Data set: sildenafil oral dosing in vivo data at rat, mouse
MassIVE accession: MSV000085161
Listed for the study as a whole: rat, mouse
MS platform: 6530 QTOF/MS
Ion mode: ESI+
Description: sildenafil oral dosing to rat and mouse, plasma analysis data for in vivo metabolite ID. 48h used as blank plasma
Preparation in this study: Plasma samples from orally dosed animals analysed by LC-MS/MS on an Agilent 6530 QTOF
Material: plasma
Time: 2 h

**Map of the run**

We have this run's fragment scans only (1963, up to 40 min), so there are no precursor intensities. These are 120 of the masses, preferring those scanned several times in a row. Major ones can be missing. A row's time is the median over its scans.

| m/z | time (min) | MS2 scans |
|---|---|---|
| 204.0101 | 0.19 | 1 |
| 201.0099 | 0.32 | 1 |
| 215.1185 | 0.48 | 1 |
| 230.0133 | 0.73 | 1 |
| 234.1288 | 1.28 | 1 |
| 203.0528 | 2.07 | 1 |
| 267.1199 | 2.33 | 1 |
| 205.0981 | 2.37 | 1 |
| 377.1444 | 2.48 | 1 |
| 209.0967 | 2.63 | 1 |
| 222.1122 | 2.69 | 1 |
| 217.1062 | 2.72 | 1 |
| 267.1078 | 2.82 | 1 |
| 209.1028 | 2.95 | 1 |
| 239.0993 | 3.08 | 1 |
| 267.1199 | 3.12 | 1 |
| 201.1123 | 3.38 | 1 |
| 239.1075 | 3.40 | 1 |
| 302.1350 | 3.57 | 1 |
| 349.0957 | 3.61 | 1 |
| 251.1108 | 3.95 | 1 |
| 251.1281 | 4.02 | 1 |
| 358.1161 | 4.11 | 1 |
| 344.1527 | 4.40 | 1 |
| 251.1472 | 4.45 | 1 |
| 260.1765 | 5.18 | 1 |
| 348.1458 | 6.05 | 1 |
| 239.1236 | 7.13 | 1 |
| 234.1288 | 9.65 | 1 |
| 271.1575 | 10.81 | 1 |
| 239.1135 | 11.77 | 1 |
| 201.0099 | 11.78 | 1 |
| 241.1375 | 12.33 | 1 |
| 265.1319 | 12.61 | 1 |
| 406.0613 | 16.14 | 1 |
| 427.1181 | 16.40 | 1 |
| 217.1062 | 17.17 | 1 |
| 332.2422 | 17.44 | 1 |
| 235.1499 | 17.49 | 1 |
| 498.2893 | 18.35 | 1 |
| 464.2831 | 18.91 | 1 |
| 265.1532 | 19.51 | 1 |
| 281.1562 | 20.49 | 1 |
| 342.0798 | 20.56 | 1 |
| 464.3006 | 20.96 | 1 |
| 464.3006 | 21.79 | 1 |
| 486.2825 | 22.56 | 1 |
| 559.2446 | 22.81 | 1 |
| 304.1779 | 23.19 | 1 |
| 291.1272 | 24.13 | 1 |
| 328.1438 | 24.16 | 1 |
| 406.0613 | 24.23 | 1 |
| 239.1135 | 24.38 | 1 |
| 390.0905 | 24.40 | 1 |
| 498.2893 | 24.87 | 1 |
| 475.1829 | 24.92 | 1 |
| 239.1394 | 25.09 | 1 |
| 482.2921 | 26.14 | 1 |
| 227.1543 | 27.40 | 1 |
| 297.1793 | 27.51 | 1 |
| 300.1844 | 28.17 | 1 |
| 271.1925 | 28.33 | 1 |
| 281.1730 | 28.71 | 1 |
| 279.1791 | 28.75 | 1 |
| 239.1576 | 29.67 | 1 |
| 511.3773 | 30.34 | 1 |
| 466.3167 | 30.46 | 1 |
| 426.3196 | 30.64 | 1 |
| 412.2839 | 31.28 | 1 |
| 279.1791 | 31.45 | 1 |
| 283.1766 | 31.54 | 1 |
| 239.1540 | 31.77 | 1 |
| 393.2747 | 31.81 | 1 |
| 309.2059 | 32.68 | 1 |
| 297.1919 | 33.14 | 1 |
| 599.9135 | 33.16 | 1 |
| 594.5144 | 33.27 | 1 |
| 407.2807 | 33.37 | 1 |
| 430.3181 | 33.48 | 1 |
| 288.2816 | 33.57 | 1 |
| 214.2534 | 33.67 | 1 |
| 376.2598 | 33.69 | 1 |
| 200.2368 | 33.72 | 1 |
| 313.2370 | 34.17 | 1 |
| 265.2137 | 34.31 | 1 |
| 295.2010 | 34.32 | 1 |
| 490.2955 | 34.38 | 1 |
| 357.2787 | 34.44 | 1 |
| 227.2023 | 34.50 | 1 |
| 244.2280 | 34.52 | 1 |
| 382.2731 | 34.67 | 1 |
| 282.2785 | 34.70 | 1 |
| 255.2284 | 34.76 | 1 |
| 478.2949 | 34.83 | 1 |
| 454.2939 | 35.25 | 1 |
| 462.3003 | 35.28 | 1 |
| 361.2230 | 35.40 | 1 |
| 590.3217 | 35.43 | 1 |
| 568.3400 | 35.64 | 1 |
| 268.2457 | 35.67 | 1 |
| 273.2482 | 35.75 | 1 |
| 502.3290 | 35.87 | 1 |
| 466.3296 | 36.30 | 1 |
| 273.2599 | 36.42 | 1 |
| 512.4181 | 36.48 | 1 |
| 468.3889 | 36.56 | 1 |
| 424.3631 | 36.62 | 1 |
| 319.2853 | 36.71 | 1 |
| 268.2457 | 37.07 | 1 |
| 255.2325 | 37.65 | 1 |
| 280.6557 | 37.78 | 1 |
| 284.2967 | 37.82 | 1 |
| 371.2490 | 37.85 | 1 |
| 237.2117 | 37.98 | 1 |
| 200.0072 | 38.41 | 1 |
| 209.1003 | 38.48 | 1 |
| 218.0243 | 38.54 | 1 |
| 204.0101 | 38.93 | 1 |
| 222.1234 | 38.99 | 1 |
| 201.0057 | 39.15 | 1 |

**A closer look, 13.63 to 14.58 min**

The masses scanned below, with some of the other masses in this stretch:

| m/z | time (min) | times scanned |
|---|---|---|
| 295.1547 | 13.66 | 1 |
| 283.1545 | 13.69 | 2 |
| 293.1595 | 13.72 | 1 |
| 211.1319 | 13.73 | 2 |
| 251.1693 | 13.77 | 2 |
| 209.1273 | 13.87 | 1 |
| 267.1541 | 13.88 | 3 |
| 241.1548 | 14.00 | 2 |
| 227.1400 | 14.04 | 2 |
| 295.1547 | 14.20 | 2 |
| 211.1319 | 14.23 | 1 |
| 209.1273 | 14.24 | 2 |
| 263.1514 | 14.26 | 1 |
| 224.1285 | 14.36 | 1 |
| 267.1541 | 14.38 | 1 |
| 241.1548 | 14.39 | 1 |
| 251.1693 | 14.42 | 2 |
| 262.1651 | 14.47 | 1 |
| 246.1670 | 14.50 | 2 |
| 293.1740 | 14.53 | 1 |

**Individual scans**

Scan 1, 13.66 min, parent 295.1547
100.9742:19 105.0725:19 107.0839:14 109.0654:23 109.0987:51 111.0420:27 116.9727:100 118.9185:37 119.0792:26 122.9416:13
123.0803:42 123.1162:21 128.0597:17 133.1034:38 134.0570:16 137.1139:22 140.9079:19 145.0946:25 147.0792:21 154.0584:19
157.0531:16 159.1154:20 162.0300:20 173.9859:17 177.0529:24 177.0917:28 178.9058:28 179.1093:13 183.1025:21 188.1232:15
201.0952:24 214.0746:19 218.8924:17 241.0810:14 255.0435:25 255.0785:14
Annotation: Tentative composition C16H23O5+. Some main peaks are unassigned, so the spectrum may be mixed.

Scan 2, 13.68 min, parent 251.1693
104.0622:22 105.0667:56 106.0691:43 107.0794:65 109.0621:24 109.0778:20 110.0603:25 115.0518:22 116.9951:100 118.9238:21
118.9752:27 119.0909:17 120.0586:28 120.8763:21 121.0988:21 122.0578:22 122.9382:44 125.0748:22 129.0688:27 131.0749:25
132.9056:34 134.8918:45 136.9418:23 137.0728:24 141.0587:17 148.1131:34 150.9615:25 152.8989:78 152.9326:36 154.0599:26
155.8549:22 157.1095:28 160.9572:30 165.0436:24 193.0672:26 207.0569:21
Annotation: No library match. No formula scored well.

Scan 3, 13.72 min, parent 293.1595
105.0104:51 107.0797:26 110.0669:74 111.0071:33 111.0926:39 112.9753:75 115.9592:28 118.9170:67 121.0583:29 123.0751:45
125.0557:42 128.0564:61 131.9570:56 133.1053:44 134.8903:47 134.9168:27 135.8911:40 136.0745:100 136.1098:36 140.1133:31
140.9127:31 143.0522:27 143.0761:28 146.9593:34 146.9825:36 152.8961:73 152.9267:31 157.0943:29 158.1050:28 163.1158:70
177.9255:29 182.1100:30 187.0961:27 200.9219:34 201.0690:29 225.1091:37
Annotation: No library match. No formula scored well. By mass alone: 111.0926 C6H11N2+.

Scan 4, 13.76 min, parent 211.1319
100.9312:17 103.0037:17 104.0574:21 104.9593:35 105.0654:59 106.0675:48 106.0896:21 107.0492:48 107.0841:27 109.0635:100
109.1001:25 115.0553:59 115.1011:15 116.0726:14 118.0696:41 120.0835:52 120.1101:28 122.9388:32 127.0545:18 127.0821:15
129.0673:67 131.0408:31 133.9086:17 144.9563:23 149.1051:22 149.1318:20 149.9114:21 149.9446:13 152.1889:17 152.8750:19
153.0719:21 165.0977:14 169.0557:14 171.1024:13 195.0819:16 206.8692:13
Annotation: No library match. No formula scored well. By mass alone: 171.1024 C9H15O3+.

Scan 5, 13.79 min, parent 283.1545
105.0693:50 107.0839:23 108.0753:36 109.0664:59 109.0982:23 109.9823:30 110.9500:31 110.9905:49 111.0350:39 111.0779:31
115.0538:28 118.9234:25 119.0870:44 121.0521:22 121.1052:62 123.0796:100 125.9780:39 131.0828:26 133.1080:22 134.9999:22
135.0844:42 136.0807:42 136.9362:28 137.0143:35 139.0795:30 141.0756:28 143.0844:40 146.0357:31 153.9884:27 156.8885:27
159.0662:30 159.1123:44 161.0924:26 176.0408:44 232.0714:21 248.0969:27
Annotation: Likely formula C15H22O5 ([M+H]+, ion C15H23O5+). Some main peaks are unassigned, so the spectrum may be mixed.

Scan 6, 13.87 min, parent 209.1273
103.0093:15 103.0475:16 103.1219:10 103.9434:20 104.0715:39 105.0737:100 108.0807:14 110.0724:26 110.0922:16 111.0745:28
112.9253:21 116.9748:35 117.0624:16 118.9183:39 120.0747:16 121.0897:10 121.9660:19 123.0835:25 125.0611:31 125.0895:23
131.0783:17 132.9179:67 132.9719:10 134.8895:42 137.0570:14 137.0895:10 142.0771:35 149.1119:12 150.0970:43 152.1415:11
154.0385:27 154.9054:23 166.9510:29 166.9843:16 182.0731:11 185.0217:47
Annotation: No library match. No formula scored well. By mass alone: 108.0807 C7H10N+, 104.0715 C4H10NO2+.

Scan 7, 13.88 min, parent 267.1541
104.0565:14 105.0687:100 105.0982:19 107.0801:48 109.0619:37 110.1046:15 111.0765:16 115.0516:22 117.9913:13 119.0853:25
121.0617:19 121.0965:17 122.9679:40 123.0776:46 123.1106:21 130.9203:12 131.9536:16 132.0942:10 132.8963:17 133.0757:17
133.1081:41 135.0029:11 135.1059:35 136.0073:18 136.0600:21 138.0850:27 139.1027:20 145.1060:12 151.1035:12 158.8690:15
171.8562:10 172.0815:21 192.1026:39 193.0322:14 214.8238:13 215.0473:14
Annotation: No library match. No formula scored well. Neutral losses: C6H10O4 to 121.0965. By mass alone: 133.0757 C8H9N2+, 121.0965 C4H13N2O2+, 119.0853 C9H11+.

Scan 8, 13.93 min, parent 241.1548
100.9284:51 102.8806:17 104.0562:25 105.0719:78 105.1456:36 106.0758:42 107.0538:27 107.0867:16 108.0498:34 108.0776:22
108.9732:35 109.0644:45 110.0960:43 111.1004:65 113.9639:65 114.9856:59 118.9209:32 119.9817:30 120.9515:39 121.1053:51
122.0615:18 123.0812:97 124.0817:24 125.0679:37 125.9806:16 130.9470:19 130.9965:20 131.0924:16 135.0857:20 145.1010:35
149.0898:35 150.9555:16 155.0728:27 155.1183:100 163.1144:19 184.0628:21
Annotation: Tentative composition C12H21N2O3+. Some main peaks are unassigned, so the spectrum may be mixed.

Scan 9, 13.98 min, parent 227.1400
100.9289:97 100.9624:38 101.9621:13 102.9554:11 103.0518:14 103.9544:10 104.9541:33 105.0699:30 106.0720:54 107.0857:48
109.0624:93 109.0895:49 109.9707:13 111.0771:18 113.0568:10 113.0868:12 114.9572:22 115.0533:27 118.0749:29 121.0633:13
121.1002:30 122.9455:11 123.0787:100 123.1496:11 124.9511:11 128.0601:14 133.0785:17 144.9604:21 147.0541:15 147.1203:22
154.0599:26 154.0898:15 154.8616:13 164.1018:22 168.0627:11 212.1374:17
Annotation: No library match. No formula scored well. By mass alone: 107.0857 C8H11+, 105.0699 C8H9+.

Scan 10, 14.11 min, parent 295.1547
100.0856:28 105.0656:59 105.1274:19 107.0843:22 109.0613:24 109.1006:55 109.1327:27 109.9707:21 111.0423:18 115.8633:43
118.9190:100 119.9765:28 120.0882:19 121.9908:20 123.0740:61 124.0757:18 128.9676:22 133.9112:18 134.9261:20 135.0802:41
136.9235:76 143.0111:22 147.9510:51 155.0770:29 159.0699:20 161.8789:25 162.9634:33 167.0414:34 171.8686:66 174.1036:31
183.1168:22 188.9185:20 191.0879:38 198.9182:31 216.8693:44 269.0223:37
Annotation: Tentative composition C16H23O5+. A better scan would help confirm this. Some main peaks are unassigned, so the spectrum may be mixed.

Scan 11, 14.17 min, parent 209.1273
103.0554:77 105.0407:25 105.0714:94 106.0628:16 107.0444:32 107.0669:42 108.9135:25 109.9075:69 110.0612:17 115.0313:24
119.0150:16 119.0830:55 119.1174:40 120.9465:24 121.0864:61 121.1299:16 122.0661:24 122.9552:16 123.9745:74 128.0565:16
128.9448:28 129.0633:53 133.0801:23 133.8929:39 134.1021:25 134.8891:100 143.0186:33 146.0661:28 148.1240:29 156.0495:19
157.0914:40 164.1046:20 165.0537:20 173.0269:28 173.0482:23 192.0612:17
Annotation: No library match. No formula scored well. Neutral losses: CH3NO to 164.1046. By mass alone: 119.1174 C5H15N2O+.

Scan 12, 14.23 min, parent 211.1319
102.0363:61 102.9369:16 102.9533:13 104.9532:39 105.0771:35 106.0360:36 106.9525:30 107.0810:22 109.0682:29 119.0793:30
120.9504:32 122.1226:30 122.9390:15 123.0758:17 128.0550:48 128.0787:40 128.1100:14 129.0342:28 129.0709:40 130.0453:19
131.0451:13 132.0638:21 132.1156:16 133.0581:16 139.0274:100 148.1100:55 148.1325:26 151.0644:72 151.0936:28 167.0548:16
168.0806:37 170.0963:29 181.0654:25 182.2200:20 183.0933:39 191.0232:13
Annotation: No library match. No formula scored well. By mass alone: 148.1325 C7H18NO2+.

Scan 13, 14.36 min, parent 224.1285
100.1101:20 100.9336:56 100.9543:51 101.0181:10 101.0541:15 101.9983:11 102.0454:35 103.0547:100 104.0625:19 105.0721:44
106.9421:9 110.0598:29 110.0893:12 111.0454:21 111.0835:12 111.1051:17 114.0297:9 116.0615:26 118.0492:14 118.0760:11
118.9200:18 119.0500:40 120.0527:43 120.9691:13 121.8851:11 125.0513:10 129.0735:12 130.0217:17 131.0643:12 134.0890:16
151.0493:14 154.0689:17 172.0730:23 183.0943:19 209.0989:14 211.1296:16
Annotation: Tentative composition C12H18NO3+. Some main peaks are unassigned, so the spectrum may be mixed.

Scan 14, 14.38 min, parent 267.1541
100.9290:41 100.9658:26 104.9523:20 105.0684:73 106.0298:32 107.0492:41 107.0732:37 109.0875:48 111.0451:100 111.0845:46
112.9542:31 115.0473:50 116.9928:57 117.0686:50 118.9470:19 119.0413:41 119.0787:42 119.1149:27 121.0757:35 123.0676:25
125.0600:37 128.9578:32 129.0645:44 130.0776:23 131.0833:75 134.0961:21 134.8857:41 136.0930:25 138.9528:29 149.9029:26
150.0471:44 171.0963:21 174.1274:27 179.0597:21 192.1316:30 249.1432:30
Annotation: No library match. No formula scored well. Neutral losses: H2O to 249.1432. By mass alone: 174.1274 C12H16N+, 134.0961 C9H12N+, 121.0757 C7H9N2+.

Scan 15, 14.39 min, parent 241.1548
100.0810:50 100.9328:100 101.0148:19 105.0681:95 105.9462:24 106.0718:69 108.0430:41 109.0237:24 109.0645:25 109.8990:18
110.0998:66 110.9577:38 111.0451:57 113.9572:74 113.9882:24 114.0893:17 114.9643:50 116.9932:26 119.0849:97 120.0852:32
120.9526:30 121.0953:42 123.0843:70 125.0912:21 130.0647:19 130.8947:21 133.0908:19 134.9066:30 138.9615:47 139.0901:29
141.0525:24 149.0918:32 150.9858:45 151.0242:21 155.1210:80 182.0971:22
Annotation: Tentative composition C12H21N2O3+. Some main peaks are unassigned, so the spectrum may be mixed.

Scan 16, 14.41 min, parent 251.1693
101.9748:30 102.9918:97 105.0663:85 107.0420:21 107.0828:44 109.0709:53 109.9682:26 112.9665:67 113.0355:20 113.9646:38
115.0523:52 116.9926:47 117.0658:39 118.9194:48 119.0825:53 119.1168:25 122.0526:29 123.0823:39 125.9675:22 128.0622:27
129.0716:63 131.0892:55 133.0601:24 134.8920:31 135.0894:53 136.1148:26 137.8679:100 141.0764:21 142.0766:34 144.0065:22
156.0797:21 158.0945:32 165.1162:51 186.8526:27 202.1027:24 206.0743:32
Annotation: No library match. No formula scored well.

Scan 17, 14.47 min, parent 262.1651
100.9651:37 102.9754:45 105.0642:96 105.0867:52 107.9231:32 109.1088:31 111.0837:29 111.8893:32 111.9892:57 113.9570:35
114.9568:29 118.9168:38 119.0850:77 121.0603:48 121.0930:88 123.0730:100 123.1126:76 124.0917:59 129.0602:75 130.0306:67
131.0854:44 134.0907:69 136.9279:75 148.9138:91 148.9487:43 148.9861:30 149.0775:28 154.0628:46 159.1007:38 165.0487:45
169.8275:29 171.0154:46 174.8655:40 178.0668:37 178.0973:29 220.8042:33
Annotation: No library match. No formula scored well.

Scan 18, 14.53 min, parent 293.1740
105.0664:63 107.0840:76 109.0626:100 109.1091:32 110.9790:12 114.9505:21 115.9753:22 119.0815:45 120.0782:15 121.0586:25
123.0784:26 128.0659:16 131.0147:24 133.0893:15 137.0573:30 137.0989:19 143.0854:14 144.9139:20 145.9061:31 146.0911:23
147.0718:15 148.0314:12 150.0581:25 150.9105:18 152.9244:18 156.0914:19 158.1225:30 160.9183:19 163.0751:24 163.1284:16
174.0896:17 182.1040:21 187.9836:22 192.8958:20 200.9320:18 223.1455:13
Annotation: Tentative composition C17H25O4+. This spectrum alone may not be enough to confirm it. Some main peaks are unassigned, so the spectrum may be mixed.

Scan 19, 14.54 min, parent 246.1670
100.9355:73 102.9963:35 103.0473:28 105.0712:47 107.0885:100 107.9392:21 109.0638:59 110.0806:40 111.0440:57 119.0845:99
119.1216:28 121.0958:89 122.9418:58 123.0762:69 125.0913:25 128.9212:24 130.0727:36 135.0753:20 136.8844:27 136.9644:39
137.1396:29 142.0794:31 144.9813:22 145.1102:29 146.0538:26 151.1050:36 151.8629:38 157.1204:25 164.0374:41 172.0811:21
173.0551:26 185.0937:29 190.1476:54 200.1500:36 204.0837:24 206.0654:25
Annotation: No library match. No formula scored well.

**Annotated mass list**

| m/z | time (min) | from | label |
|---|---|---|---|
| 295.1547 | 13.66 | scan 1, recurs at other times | tentatively C16H23O5+ (the spectrum may be mixed) (perhaps background, or a peak's tail) |
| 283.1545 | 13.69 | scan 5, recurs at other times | probably C15H22O5 [M+H]+ (the spectrum may be mixed) (perhaps background, or a peak's tail) |
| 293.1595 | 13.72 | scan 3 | not assigned |
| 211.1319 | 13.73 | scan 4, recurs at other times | not assigned (perhaps background, or a peak's tail) |
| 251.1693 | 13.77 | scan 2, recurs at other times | not assigned (perhaps background, or a peak's tail) |
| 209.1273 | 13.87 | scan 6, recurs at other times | not assigned (perhaps background, or a peak's tail) |
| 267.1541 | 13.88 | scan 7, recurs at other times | not assigned (perhaps background, or a peak's tail) |
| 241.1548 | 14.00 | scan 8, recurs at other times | tentatively C12H21N2O3+ (the spectrum may be mixed) (perhaps background, or a peak's tail) |
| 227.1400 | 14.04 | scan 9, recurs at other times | not assigned (perhaps background, or a peak's tail) |
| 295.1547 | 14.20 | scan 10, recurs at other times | tentatively C16H23O5+ (the spectrum may be mixed) (perhaps background, or a peak's tail) |
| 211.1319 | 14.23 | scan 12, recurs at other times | not assigned (perhaps background, or a peak's tail) |
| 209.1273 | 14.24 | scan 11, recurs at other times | not assigned (perhaps background, or a peak's tail) |
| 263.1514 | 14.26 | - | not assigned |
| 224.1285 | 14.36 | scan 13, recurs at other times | tentatively C12H18NO3+ (the spectrum may be mixed) (perhaps background, or a peak's tail) |
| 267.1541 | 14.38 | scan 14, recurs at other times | not assigned (perhaps background, or a peak's tail) |
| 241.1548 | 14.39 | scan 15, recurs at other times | tentatively C12H21N2O3+ (the spectrum may be mixed) (perhaps background, or a peak's tail) |
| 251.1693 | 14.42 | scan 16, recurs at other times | not assigned (perhaps background, or a peak's tail) |
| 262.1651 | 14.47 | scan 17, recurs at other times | not assigned (perhaps background, or a peak's tail) |
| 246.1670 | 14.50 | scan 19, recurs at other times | not assigned (perhaps background, or a peak's tail) |
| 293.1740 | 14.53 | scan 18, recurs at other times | tentatively C17H25O4+ (the spectrum may be mixed) (perhaps background, or a peak's tail) |